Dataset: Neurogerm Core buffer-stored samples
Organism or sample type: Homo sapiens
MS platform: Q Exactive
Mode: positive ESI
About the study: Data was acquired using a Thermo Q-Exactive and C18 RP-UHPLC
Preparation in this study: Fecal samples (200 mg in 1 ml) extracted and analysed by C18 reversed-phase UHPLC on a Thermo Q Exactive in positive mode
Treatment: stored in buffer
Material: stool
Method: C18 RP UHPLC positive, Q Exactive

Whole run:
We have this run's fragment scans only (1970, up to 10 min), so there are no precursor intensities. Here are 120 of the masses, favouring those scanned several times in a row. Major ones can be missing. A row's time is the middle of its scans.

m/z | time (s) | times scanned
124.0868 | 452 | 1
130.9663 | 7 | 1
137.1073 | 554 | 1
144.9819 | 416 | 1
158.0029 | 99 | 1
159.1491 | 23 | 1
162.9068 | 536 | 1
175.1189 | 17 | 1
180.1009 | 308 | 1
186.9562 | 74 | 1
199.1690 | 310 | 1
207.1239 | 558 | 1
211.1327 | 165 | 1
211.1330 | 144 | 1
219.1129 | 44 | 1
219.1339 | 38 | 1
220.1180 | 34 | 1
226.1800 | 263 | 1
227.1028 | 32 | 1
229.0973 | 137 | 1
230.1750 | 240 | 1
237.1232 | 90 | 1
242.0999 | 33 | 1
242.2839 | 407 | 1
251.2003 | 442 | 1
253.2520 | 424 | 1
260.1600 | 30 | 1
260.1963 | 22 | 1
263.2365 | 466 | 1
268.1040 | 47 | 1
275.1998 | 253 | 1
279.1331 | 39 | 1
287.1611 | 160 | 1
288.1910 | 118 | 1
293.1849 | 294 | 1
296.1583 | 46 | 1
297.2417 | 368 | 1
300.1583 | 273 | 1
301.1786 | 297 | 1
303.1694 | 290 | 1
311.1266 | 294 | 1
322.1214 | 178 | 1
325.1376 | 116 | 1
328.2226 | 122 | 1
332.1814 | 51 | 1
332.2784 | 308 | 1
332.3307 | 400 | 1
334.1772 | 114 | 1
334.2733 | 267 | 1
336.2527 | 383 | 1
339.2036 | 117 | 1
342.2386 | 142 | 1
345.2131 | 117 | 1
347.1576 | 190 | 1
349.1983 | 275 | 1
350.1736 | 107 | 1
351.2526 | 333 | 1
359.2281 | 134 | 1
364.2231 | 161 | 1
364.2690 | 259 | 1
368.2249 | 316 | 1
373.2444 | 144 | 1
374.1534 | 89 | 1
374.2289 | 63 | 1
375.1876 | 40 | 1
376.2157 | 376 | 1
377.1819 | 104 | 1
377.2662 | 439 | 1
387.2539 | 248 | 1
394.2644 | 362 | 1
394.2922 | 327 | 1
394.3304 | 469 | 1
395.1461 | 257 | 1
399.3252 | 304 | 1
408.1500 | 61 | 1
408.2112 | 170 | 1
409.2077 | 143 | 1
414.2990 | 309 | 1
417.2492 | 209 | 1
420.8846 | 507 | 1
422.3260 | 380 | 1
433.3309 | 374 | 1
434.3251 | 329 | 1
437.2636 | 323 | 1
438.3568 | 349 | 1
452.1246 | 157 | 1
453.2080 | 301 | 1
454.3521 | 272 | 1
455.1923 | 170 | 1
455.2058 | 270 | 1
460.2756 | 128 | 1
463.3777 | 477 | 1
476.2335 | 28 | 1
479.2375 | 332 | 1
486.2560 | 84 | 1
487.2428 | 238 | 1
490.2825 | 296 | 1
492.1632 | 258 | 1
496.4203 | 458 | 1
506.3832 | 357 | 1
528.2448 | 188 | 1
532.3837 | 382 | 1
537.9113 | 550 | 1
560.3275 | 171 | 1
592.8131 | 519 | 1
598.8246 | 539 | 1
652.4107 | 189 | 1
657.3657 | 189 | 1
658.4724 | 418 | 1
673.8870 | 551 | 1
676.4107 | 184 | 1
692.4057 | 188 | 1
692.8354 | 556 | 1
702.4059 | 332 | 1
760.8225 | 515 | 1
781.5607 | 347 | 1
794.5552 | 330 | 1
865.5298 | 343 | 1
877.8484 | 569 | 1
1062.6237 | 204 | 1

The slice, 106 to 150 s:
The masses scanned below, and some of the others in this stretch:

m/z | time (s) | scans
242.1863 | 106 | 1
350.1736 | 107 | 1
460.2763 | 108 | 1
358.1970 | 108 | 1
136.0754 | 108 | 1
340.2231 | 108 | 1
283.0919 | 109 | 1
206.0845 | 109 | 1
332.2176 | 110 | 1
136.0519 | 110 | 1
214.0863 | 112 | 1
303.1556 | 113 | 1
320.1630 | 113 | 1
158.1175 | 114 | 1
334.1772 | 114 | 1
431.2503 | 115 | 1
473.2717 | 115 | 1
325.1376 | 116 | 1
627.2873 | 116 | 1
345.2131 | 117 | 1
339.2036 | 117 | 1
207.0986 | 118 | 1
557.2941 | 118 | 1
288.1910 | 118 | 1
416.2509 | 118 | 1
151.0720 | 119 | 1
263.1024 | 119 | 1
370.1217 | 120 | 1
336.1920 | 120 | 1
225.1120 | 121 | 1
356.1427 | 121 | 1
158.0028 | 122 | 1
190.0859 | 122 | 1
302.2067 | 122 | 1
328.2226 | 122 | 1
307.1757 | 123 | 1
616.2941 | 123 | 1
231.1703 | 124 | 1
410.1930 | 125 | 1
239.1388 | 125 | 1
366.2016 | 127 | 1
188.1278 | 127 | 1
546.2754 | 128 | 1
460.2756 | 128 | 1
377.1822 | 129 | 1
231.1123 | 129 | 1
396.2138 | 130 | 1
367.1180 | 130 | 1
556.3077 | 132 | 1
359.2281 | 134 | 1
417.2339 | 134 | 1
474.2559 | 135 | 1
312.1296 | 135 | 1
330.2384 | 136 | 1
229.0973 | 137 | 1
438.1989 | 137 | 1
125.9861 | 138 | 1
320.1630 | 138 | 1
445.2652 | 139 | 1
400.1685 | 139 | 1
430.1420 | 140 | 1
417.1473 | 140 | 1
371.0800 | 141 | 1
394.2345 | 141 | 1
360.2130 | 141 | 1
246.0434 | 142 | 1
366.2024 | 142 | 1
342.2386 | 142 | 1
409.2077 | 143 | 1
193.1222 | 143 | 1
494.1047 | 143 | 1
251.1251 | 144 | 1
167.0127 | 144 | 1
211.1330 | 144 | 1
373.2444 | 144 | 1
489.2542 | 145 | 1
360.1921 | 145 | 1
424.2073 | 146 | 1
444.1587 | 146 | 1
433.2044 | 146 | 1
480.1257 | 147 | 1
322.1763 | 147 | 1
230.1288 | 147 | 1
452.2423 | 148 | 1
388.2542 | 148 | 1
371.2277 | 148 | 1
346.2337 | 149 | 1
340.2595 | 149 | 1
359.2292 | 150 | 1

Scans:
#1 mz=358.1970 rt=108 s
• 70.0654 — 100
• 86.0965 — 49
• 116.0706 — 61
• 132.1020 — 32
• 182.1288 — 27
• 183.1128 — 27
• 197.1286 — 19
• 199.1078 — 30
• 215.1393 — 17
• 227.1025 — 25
C16H28N3O6+; most likely C16H27N3O6 as [M+H]+. No structure assigned. Likely class: Carboxylic acids and derivatives. This scan alone may not settle the call.
Peak assignments: m/z 70.0654 C4H8N+; m/z 86.0965 C5H12N+; m/z 116.0706 C5H10NO2+; m/z 132.1020 C6H14NO2+; m/z 182.1288 C9H16N3O+; m/z 183.1128 C9H15N2O2+; m/z 197.1286 C10H17N2O2+; m/z 199.1078 C9H15N2O3+; m/z 215.1393 C10H19N2O3+; m/z 227.1025 C10H15N2O4+
Ranked candidates for C16H27N3O6 [M+H]+: Glu-Leu-Pro, CC(C)CC(NC(=O)C(N)CCC(=O)O)C(=O)N1CCCC1C(=O)O (0.07); Ile-Glu-Pro, CCC(C)C(N)C(=O)NC(CCC(=O)O)C(=O)N1CCCC1C(=O)O (0.04); Leu-Glu-Pro, CC(C)CC(N)C(=O)NC(CCC(=O)O)C(=O)N1CCCC1C(=O)O (0.03); Glu-Ile-Pro, CCC(C)C(NC(=O)C(N)CCC(=O)O)C(=O)N1CCCC1C(=O)O (0.03); not listed (0.83)

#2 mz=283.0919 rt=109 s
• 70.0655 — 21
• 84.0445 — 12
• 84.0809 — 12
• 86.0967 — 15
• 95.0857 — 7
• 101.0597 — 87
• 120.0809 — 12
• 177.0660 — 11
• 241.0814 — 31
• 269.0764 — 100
C12H15N2O6+; most likely C12H14N2O6 as [M+H]+. No structure assigned. Likely class: Benzene and substituted derivatives.
Peak assignments: m/z 70.0655 C4H8N+; m/z 84.0445 C4H6NO+; m/z 84.0809 C5H10N+; m/z 95.0857 C7H11+; m/z 101.0597 C5H9O2+; m/z 120.0809 C8H10N+; m/z 177.0660 C9H9N2O2+; m/z 241.0814 C10H13N2O5+; m/z 269.0764 C11H13N2O6+
Ranked candidates for C12H14N2O6 [M+H]+: Dinoseb acetate, CCC(C)c1cc([N+](=O)[O-])cc([N+](=O)[O-])c1OC(C)=O (0.10); not listed (0.90)

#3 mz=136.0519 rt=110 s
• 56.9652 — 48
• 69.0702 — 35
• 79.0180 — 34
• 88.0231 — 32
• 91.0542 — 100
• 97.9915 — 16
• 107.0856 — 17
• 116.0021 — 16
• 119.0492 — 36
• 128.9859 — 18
By mass alone: 91.0542 C7H7+, 79.0180 C5H3O+, 69.0702 C5H9+. Often a marker: 91.0542 (benzyl or tropylium); isomers are possible.

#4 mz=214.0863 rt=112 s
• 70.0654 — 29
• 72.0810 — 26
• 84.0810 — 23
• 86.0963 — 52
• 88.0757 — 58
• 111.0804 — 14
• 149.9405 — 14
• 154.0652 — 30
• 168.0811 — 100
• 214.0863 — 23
Composition C13H12NO2+; not identified further.

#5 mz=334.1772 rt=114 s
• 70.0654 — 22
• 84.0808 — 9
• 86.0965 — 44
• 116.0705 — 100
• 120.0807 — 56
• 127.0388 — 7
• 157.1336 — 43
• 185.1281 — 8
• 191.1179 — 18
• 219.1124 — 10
C14H28N3O4S+; most likely C14H27N3O4S as [M+H]+. No structure assigned. This scan alone may not settle the call.
Peak assignments: m/z 70.0654 C4H8N+; m/z 84.0808 C5H10N+; m/z 86.0965 C5H12N+; m/z 116.0705 C5H10NO2+; m/z 120.0807 C8H10N+; m/z 127.0388 C6H7O3+; m/z 157.1336 C8H17N2O+; m/z 185.1281 C9H17N2O2+; m/z 191.1179 C11H15N2O+; m/z 219.1124 C12H15N2O2+
Ranked candidates for C14H27N3O4S [M+H]+: Ala-Ile-Met, CCC(C)C(NC(=O)C(C)N)C(=O)NC(CCSC)C(=O)O (0.26); Ala-Leu-Met, CSCCC(NC(=O)C(CC(C)C)NC(=O)C(C)N)C(=O)O (0.07); not listed (0.67)

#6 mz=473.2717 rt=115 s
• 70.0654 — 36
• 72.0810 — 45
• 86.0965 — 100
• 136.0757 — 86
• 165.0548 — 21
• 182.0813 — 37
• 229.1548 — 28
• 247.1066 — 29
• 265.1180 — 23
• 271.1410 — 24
By mass alone: 136.0757 C8H10NO+, 86.0965 C5H12N+, 72.0810 C4H10N+, 70.0654 C4H8N+. Often a marker: 136.0757 (tyrosine immonium), 86.0965 (leucine or isoleucine immonium), 70.0654 (proline immonium); isomers are possible.

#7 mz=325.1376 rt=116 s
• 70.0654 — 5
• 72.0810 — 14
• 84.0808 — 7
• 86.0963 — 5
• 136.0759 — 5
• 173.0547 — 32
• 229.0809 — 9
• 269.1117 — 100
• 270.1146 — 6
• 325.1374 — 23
Ion formula probably C14H18N6NaO2+. This ion alone may not settle the call.
Peak assignments: m/z 70.0654 C4H8N+; m/z 72.0810 C4H10N+; m/z 84.0808 C5H10N+; m/z 86.0963 C5H12N+; m/z 136.0759 C8H10NO+; m/z 229.0809 C8H10N6NaO+; m/z 269.1117 C11H14N6NaO+; m/z 325.1374 precursor

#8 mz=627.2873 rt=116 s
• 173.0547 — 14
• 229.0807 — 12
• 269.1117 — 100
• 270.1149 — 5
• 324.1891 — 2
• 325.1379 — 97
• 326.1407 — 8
Ion formula probably C28H36N12NaO4+. This ion alone may not settle the call.
Peak assignments: m/z 229.0807 C8H10N6NaO+

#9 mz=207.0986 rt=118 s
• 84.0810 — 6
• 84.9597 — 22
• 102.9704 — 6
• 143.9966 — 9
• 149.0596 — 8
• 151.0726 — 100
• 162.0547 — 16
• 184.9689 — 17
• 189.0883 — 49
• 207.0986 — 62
Precursor loses H2O to 189.0883. Tentative formulas, best first: C10H16NaO3+, score 0.24.

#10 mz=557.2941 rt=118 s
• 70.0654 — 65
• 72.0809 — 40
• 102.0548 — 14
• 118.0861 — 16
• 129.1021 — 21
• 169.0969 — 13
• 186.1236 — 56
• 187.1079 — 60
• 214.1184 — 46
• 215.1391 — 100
By mass alone: 118.0861 C5H12NO2+, 102.0548 C4H8NO2+, 72.0809 C4H10N+, 70.0654 C4H8N+. Often a marker: 70.0654 (proline immonium); isomers are possible.

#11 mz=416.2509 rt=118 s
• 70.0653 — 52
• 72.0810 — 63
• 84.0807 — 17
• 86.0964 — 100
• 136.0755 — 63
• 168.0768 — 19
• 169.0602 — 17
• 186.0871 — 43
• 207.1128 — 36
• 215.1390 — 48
C18H34N5O6+; most likely C18H33N5O6 as [M+H]+. No structure assigned.
Peak assignments: m/z 70.0653 C4H8N+; m/z 72.0810 C4H10N+; m/z 84.0807 C5H10N+; m/z 86.0964 C5H12N+; m/z 136.0755 C8H10NO+; m/z 168.0768 C7H10N3O2+; m/z 169.0602 C7H9N2O3+; m/z 186.0871 C7H12N3O3+; m/z 207.1128 C11H15N2O2+; m/z 215.1390 C10H19N2O3+

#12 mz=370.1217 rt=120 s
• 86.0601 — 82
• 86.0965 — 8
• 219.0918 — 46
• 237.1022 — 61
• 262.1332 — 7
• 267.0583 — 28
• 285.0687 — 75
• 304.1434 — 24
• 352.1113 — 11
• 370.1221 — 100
Precursor loses H2O to 352.1113. Tentative formulas, best first: C19H20N3O3S+, score 0.84. Top candidate: [M+H]+ of C19H19N3O3S. If C19H20N3O3S+: fragments: 352.1113 C19H18N3O2S+, 304.1434 C19H18N3O+, 285.0687 C15H13N2O2S+, 267.0583 C15H11N2OS+, 262.1332 C17H16N3+, 237.1022 C15H13N2O+, 219.0918 C15H11N2+, 86.0965 C5H12N+, 86.0601 C4H8NO+.

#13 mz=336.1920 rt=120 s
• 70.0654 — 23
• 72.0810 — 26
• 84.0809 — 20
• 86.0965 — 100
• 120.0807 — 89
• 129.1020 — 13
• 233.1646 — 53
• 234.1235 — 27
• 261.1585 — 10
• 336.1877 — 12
Tentatively Phe-Leu-Gly, CC(C)CC(NC(=O)C(N)Cc1ccccc1)C(=O)NCC(=O)O or a related isomer (C17H25N3O4, [M+H]+).
Peak assignments: m/z 70.0654 C4H8N+; m/z 72.0810 C4H10N+; m/z 84.0809 C5H10N+; m/z 86.0965 C5H12N+; m/z 120.0807 C8H10N+; m/z 129.1020 C6H13N2O+; m/z 233.1646 C14H21N2O+; m/z 234.1235 C12H16N3O2+; m/z 261.1585 C15H21N2O2+; m/z 336.1877 precursor

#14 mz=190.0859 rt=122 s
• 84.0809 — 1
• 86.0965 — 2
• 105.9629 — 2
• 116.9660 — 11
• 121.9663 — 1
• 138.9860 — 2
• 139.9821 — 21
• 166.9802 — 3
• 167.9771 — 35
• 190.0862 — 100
Reads as inorganic or metal-containing ion.

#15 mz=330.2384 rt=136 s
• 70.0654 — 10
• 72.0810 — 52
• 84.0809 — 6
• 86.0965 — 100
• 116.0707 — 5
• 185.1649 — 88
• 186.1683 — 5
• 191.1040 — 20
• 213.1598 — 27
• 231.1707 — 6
C16H32N3O4+; most likely C16H31N3O4 as [M+H]+. No structure assigned.
Peak assignments: m/z 70.0654 C4H8N+; m/z 72.0810 C4H10N+; m/z 84.0809 C5H10N+; m/z 86.0965 C5H12N+; m/z 116.0707 C5H10NO2+; m/z 185.1649 C10H21N2O+; m/z 213.1598 C11H21N2O2+; m/z 231.1707 C11H23N2O3+
Ranked candidates for C16H31N3O4 [M+H]+: Leu-Val-Val, CC(C)CC(N)C(=O)NC(C(=O)NC(C(=O)O)C(C)C)C(C)C (0.11); Ile-Val-Val, CCC(C)C(N)C(=O)NC(C(=O)NC(C(=O)O)C(C)C)C(C)C (0.05); Val-Ile-Val, CCC(C)C(NC(=O)C(N)C(C)C)C(=O)NC(C(=O)O)C(C)C (0.05); Val-Leu-Val, CC(C)CC(NC(=O)C(N)C(C)C)C(=O)NC(C(=O)O)C(C)C (0.03); not listed (0.76)

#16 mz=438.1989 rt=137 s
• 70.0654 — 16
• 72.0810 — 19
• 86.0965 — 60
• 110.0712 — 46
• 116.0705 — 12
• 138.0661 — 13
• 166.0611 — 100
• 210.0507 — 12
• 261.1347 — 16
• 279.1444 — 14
C19H28N5O7+; most likely C19H27N5O7 as [M+H]+. No structure assigned. Likely class: Carboxylic acids and derivatives.
Peak assignments: m/z 70.0654 C4H8N+; m/z 72.0810 C4H10N+; m/z 86.0965 C5H12N+; m/z 110.0712 C5H8N3+; m/z 116.0705 C5H10NO2+; m/z 138.0661 C6H8N3O+; m/z 166.0611 C7H8N3O2+; m/z 210.0507 C8H8N3O4+; m/z 261.1347 C13H17N4O2+

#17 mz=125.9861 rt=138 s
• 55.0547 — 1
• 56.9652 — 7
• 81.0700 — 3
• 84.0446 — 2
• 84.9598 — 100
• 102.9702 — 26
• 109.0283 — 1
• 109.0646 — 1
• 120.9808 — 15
Reads as calcium adduct ion (CaC3H4NO2+).

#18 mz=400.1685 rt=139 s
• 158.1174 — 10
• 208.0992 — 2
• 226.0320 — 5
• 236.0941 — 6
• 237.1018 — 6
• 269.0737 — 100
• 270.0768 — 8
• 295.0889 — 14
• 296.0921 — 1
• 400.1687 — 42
[M+H]+ of C21H25N3O3S; best candidate, uncertain: 7-Hydroxy Quetiapine, OCCOCCN1CCN(C2=Nc3ccc(O)cc3Sc3ccccc32)CC1. Likely class: Benzothiazepines.
Peak assignments: m/z 158.1174 C8H16NO2+; m/z 226.0320 C13H8NOS+; m/z 237.1018 C15H13N2O+; m/z 269.0737 C15H13N2OS+; m/z 295.0889 C17H15N2OS+; m/z 400.1687 precursor
Ranked candidates for C21H25N3O3S [M+H]+: 7-Hydroxy Quetiapine, OCCOCCN1CCN(C2=Nc3ccc(O)cc3Sc3ccccc32)CC1 (0.68); Quetiapine Sulfoxide, [O-][S+]1c2ccccc2N=C(N2CCN(CCOCCO)CC2)c2ccccc21 (0.06); OCCOCCN1CCN(C2=Nc3cc(O)ccc3Sc3ccccc32)CC1 (0.04); not listed (0.22)

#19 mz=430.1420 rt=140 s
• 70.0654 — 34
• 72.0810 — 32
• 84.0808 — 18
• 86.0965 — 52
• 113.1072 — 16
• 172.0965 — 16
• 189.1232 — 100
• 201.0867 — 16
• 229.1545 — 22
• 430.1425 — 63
Tentative formulas, best first: C21H24N3O5S+, score 0.65. Top candidate: [M+H]+ of C21H23N3O5S. If C21H24N3O5S+: peaks explained: 201.0867 C8H13N2O4+, 189.1232 C8H17N2O3+, 172.0965 C8H14NO3+, 113.1072 C6H13N2+, 86.0965 C5H12N+, 84.0808 C5H10N+, 72.0810 C4H10N+, 70.0654 C4H8N+.

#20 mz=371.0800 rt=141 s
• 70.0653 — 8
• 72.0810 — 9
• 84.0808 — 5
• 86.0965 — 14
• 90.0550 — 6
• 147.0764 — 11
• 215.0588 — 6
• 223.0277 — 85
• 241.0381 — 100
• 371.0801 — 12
Reads as metal adduct ion.

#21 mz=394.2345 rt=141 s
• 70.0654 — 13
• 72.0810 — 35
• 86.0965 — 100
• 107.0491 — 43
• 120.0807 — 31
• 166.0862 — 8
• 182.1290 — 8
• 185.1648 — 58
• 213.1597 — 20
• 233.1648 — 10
C20H32N3O5+; most likely C20H31N3O5 as [M+H]+. No structure assigned.
Peak assignments: m/z 70.0654 C4H8N+; m/z 72.0810 C4H10N+; m/z 86.0965 C5H12N+; m/z 107.0491 C7H7O+; m/z 120.0807 C8H10N+; m/z 166.0862 C9H12NO2+; m/z 182.1290 C9H16N3O+; m/z 185.1648 C10H21N2O+; m/z 213.1597 C11H21N2O2+; m/z 233.1648 C14H21N2O+
Ranked candidates for C20H31N3O5 [M+H]+: Ile-Val-Tyr, CCC(C)C(N)C(=O)NC(C(=O)NC(Cc1ccc(O)cc1)C(=O)O)C(C)C (0.06); Val-Ile-Tyr, CCC(C)C(NC(=O)C(N)C(C)C)C(=O)NC(Cc1ccc(O)cc1)C(=O)O (0.05); not listed (0.89)

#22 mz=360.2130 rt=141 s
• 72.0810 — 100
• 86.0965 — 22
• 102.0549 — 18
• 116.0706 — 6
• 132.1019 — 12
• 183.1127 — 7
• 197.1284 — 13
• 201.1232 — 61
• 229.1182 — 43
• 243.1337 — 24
C16H30N3O6+; most likely C16H29N3O6 as [M+H]+. No structure assigned.
Peak assignments: m/z 72.0810 C4H10N+; m/z 86.0965 C5H12N+; m/z 102.0549 C4H8NO2+; m/z 116.0706 C5H10NO2+; m/z 132.1019 C6H14NO2+; m/z 183.1127 C9H15N2O2+; m/z 197.1284 C10H17N2O2+; m/z 201.1232 C9H17N2O3+; m/z 229.1182 C10H17N2O4+; m/z 243.1337 C11H19N2O4+
Ranked candidates for C16H29N3O6 [M+H]+: Val-Glu-Ile, CCC(C)C(NC(=O)C(CCC(=O)O)NC(=O)C(N)C(C)C)C(=O)O (0.07); Glu-Val-Ile, CCC(C)C(NC(=O)C(NC(=O)C(N)CCC(=O)O)C(C)C)C(=O)O (0.03); not listed (0.90)

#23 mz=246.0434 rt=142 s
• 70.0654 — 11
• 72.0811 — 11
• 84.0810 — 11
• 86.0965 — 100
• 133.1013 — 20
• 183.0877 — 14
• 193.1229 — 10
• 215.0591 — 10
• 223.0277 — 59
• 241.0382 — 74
By mass alone: 84.0810 C5H10N+, 72.0811 C4H10N+, 70.0654 C4H8N+.

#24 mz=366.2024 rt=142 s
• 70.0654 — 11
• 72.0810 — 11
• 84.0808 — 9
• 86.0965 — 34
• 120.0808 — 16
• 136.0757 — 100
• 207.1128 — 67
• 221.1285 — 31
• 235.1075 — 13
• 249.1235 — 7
Tentatively Ala-Tyr-Ile, CCC(C)C(NC(=O)C(Cc1ccc(O)cc1)NC(=O)C(C)N)C(=O)O or a related isomer (C18H27N3O5, [M+H]+).
Peak assignments: m/z 70.0654 C4H8N+; m/z 72.0810 C4H10N+; m/z 84.0808 C5H10N+; m/z 86.0965 C5H12N+; m/z 120.0808 C8H10N+; m/z 136.0757 C8H10NO+; m/z 207.1128 C11H15N2O2+; m/z 221.1285 C12H17N2O2+; m/z 235.1075 C12H15N2O3+; m/z 249.1235 C13H17N2O3+

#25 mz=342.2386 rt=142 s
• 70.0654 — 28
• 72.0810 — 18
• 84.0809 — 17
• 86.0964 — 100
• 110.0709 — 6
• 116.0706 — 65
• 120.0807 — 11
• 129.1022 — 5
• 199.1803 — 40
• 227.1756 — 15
Tentatively Ile-Ile-Pro, CCC(C)C(N)C(=O)NC(C(=O)N1CCCC1C(=O)O)C(C)CC or a related isomer (C17H31N3O4, [M+H]+).
Peak assignments: m/z 70.0654 C4H8N+; m/z 72.0810 C4H10N+; m/z 84.0809 C5H10N+; m/z 86.0964 C5H12N+; m/z 110.0709 C5H8N3+; m/z 116.0706 C5H10NO2+; m/z 120.0807 C8H10N+; m/z 129.1022 C6H13N2O+; m/z 199.1803 C11H23N2O+; m/z 227.1756 C12H23N2O2+
Ranked candidates for C17H31N3O4 [M+H]+: Ile-Ile-Pro, CCC(C)C(N)C(=O)NC(C(=O)N1CCCC1C(=O)O)C(C)CC (0.25); Ile-Leu-Pro, CCC(C)C(N)C(=O)NC(CC(C)C)C(=O)N1CCCC1C(=O)O (0.08); Leu-Ile-Pro, CCC(C)C(NC(=O)C(N)CC(C)C)C(=O)N1CCCC1C(=O)O (0.05); Leu-Leu-Pro, CC(C)CC(N)C(=O)NC(CC(C)C)C(=O)N1CCCC1C(=O)O (0.05); not listed (0.57)

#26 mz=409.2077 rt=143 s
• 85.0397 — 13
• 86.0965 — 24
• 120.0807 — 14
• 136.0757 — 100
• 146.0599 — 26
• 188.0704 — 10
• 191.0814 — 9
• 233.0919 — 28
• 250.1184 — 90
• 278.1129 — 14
C19H29N4O6+; most likely C19H28N4O6 as [M+H]+. No structure assigned.
Peak assignments: m/z 85.0397 C3H5N2O+; m/z 86.0965 C5H12N+; m/z 120.0807 C8H10N+; m/z 136.0757 C8H10NO+; m/z 146.0599 C9H8NO+; m/z 188.0704 C11H10NO2+; m/z 191.0814 C10H11N2O2+; m/z 233.0919 C12H13N2O3+; m/z 250.1184 C12H16N3O3+; m/z 278.1129 C13H16N3O4+
Ranked candidates for C19H28N4O6 [M+H]+: Asn-Tyr-Ile, CCC(C)C(NC(=O)C(Cc1ccc(O)cc1)NC(=O)C(N)CC(N)=O)C(=O)O (0.10); Asn-Tyr-Leu, CC(C)CC(NC(=O)C(Cc1ccc(O)cc1)NC(=O)C(N)CC(N)=O)C(=O)O (0.07); not listed (0.83)

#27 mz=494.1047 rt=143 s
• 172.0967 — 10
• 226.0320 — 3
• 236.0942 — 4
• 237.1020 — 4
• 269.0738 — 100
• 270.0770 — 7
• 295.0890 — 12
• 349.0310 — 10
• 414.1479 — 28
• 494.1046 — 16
C21H24N3O7S2+; most likely C21H23N3O7S2 as [M+H]+. No structure assigned.
Peak assignments: m/z 172.0967 C8H14NO3+; m/z 269.0738 C15H13N2OS+; m/z 295.0890 C17H15N2OS+; m/z 349.0310 C15H13N2O4S2+; m/z 414.1479 C21H24N3O4S+; m/z 494.1046 precursor

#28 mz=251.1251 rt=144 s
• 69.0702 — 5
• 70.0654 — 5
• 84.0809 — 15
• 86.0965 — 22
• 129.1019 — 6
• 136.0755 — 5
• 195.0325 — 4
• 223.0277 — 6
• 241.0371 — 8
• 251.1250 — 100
By mass alone: 86.0965 C5H12N+, 84.0809 C5H10N+, 70.0654 C4H8N+, 69.0702 C5H9+. Often a marker: 86.0965 (leucine or isoleucine immonium), 84.0809 (lysine or pipecolate immonium), 70.0654 (proline immonium); isomers are possible.

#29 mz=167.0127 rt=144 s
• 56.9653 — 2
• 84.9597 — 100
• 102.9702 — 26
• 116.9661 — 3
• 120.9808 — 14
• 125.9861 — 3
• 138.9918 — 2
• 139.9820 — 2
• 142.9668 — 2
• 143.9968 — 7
Reads as inorganic or metal-containing ion.

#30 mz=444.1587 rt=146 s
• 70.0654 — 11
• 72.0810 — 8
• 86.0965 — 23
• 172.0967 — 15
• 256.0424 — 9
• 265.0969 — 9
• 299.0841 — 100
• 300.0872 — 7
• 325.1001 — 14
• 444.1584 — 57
Tentative formulas, best first: C22H26N3O5S+, score 0.73. Top candidate: [M+H]+ of C22H25N3O5S. If C22H26N3O5S+: peaks explained: 325.1001 C18H17N2O2S+, 299.0841 C16H15N2O2S+, 265.0969 C16H13N2O2+, 256.0424 C14H10NO2S+, 172.0967 C8H14NO3+, 86.0965 C5H12N+, 72.0810 C4H10N+, 70.0654 C4H8N+.

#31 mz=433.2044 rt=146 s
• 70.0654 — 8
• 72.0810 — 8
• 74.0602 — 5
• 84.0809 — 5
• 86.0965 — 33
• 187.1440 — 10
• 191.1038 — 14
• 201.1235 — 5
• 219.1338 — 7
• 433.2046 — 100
By mass alone: 86.0965 C5H12N+, 84.0809 C5H10N+, 74.0602 C3H8NO+, 72.0810 C4H10N+, 70.0654 C4H8N+. Often a marker: 86.0965 (leucine or isoleucine immonium), 84.0809 (lysine or pipecolate immonium), 70.0654 (proline immonium); isomers are possible.

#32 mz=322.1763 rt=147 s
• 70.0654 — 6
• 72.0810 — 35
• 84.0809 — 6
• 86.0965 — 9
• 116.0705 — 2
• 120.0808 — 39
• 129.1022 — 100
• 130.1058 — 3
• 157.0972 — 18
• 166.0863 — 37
Tentatively Val-Gly-Phe, CC(C)C(N)C(=O)NCC(=O)NC(Cc1ccccc1)C(=O)O or a related isomer (C16H23N3O4, [M+H]+).
Peak assignments: m/z 70.0654 C4H8N+; m/z 72.0810 C4H10N+; m/z 84.0809 C5H10N+; m/z 86.0965 C5H12N+; m/z 120.0808 C8H10N+; m/z 129.1022 C6H13N2O+; m/z 157.0972 C7H13N2O2+; m/z 166.0863 C9H12NO2+

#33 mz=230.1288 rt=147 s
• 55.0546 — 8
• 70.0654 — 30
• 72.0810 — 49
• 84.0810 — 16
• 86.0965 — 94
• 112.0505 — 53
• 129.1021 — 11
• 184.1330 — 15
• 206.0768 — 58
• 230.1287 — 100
By mass alone: 112.0505 C4H6N3O+, 86.0965 C5H12N+, 84.0810 C5H10N+, 72.0810 C4H10N+, 70.0654 C4H8N+, 55.0546 C4H7+. Often a marker: 86.0965 (leucine or isoleucine immonium), 84.0810 (lysine or pipecolate immonium), 70.0654 (proline immonium); isomers are possible.

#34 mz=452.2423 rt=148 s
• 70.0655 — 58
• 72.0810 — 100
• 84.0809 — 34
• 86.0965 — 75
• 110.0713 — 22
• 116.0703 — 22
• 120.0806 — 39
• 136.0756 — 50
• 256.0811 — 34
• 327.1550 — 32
By mass alone: 136.0756 C8H10NO+, 120.0806 C8H10N+, 116.0703 C5H10NO2+, 110.0713 C5H8N3+, 86.0965 C5H12N+, 84.0809 C5H10N+, 72.0810 C4H10N+, 70.0655 C4H8N+. Often a marker: 136.0756 (tyrosine immonium), 120.0806 (phenylalanine immonium), 110.0713 (histidine immonium); isomers are possible.

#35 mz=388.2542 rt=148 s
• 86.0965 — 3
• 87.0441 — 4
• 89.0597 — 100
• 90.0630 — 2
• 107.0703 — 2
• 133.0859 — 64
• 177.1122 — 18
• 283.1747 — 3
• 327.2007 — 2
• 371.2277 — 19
Best structure, with high confidence: Octaethylene glycol, OCCOCCOCCOCCOCCOCCOCCOCCO (C16H34O9, [M+NH4]+).
Peak assignments: m/z 89.0597 C4H9O2+ from *CCOCCO; m/z 133.0859 C6H13O3+ from *CCOCCOCCO; m/z 177.1122 C8H17O4+ from *CCOCCOCCOCCO; m/z 371.2277 C16H35O9+
Ranked candidates for C16H34O9 [M+NH4]+: Octaethylene glycol, OCCOCCOCCOCCOCCOCCOCCOCCO (0.90); not listed (0.10)

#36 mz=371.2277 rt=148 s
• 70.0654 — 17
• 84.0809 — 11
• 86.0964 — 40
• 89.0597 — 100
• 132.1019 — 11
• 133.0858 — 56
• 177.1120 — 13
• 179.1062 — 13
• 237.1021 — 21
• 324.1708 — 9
Elutes with scan 35, and the two masses fit one molecule, C16H34O9, as [M+NH4]+ there and [M+H]+ here. Going by this scan only: By mass alone: 133.0858 C6H13O3+, 132.1019 C6H14NO2+, 89.0597 C4H9O2+, 86.0964 C5H12N+, 84.0809 C5H10N+, 70.0654 C4H8N+. Often a marker: 133.0858 (polyethylene glycol unit), 89.0597 (polyethylene glycol unit), 86.0964 (leucine or isoleucine immonium); isomers are possible. Tentative formulas, best first: C17H31N4O5+, score 0.17.

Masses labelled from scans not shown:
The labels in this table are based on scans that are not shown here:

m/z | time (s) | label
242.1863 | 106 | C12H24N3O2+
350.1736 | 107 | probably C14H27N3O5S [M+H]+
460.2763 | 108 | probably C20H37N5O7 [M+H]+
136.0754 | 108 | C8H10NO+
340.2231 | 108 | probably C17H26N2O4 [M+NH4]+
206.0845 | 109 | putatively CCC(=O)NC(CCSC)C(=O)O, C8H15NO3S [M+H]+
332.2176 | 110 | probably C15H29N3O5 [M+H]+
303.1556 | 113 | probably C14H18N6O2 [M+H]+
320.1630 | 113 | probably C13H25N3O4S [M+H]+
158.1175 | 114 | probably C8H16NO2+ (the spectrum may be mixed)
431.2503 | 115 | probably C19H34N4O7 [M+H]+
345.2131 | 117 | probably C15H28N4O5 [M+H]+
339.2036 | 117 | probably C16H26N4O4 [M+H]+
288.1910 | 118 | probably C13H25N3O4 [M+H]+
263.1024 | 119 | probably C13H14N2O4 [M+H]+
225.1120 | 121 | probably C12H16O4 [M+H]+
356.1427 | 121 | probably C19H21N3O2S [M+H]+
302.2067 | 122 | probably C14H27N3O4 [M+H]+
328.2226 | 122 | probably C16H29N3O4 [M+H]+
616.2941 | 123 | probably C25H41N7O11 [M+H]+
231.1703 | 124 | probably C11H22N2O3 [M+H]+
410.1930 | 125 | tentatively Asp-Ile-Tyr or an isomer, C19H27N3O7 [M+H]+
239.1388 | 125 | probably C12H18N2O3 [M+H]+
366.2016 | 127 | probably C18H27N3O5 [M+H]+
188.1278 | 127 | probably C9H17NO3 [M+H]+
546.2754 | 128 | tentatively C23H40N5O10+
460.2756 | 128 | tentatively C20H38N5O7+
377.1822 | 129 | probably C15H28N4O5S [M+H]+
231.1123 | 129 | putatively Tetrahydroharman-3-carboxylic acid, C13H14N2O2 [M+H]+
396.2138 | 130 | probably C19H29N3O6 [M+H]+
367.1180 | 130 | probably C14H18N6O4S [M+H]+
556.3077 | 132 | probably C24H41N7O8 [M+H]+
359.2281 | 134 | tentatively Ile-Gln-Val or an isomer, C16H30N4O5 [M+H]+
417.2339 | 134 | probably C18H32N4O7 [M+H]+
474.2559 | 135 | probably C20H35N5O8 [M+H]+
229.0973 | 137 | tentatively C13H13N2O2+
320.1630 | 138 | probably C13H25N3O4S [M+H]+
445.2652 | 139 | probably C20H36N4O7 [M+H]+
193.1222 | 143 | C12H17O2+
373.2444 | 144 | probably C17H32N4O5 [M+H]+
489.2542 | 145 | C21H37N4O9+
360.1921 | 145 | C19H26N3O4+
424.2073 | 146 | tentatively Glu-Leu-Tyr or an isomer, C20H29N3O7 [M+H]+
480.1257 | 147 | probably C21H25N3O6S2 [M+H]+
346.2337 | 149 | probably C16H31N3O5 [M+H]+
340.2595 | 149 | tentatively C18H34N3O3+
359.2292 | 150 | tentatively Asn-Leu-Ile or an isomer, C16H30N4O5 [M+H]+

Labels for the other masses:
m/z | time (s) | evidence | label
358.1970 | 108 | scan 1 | probably C16H27N3O6 [M+H]+
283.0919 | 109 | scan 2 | probably C12H14N2O6 [M+H]+
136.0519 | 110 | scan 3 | unknown
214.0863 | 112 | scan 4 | probably C13H12NO2+
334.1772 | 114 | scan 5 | probably C14H27N3O4S [M+H]+
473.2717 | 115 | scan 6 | unknown
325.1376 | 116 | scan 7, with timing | probably [M+Na]+ of the molecule that gives 303.1556 (C14H18N6O2)
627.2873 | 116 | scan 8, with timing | probably [2M+Na]+ of the molecule that gives 303.1556 (C14H18N6O2)
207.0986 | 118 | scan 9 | unknown
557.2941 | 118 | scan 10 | unknown
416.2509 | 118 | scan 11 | probably C18H33N5O6 [M+H]+
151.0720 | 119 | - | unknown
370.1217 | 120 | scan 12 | unknown
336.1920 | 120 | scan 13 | tentatively Phe-Leu-Gly or an isomer, C17H25N3O4 [M+H]+
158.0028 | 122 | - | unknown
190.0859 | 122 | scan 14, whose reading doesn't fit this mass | unknown
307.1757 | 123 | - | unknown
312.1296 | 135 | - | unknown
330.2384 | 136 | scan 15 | probably C16H31N3O4 [M+H]+
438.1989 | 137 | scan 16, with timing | probably C19H27N5O7 [M+H]+, though it may just be [M+2Na-H]+ of the molecule that gives 394.2345 (C20H31N3O5)
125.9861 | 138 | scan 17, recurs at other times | probably a calcium adduct ion (perhaps background, or a peak's tail)
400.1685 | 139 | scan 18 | tentatively 7-Hydroxy Quetiapine, C21H25N3O3S [M+H]+
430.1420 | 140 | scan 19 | unknown
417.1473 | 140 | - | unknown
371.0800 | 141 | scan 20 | probably a metal adduct ion
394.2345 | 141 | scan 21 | probably C20H31N3O5 [M+H]+
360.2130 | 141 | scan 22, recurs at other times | probably C16H29N3O6 [M+H]+ (perhaps background, or a peak's tail)
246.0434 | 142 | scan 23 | unknown
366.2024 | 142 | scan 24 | tentatively Ala-Tyr-Ile or an isomer, C18H27N3O5 [M+H]+
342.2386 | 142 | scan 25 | tentatively Ile-Ile-Pro or an isomer, C17H31N3O4 [M+H]+
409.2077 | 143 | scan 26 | probably C19H28N4O6 [M+H]+
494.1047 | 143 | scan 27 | probably C21H23N3O7S2 [M+H]+
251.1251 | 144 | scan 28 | unknown
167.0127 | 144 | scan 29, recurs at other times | probably an inorganic or metal-containing ion (perhaps background, or a peak's tail)
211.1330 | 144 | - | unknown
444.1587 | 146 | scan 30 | unknown
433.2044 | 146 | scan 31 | unknown
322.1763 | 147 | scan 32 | tentatively Val-Gly-Phe or an isomer, C16H23N3O4 [M+H]+
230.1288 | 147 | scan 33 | unknown
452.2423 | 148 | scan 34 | unknown
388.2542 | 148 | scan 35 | Octaethylene glycol, C16H34O9 [M+NH4]+, usually a lab contaminant
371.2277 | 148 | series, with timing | probably [M+H]+ of the molecule that gives 388.2542 (Octaethylene glycol), usually a lab contaminant

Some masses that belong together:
- At 113 s, 3 masses probably come from one molecule, C14H18N6O2: 303.1556 [M+H]+, 325.1376 [M+Na]+ and 627.2873 [2M+Na]+.
- At 148 s, 2 masses probably come from one molecule, Octaethylene glycol (C16H34O9), usually a lab contaminant: 388.2542 [M+NH4]+ and 371.2277 [M+H]+.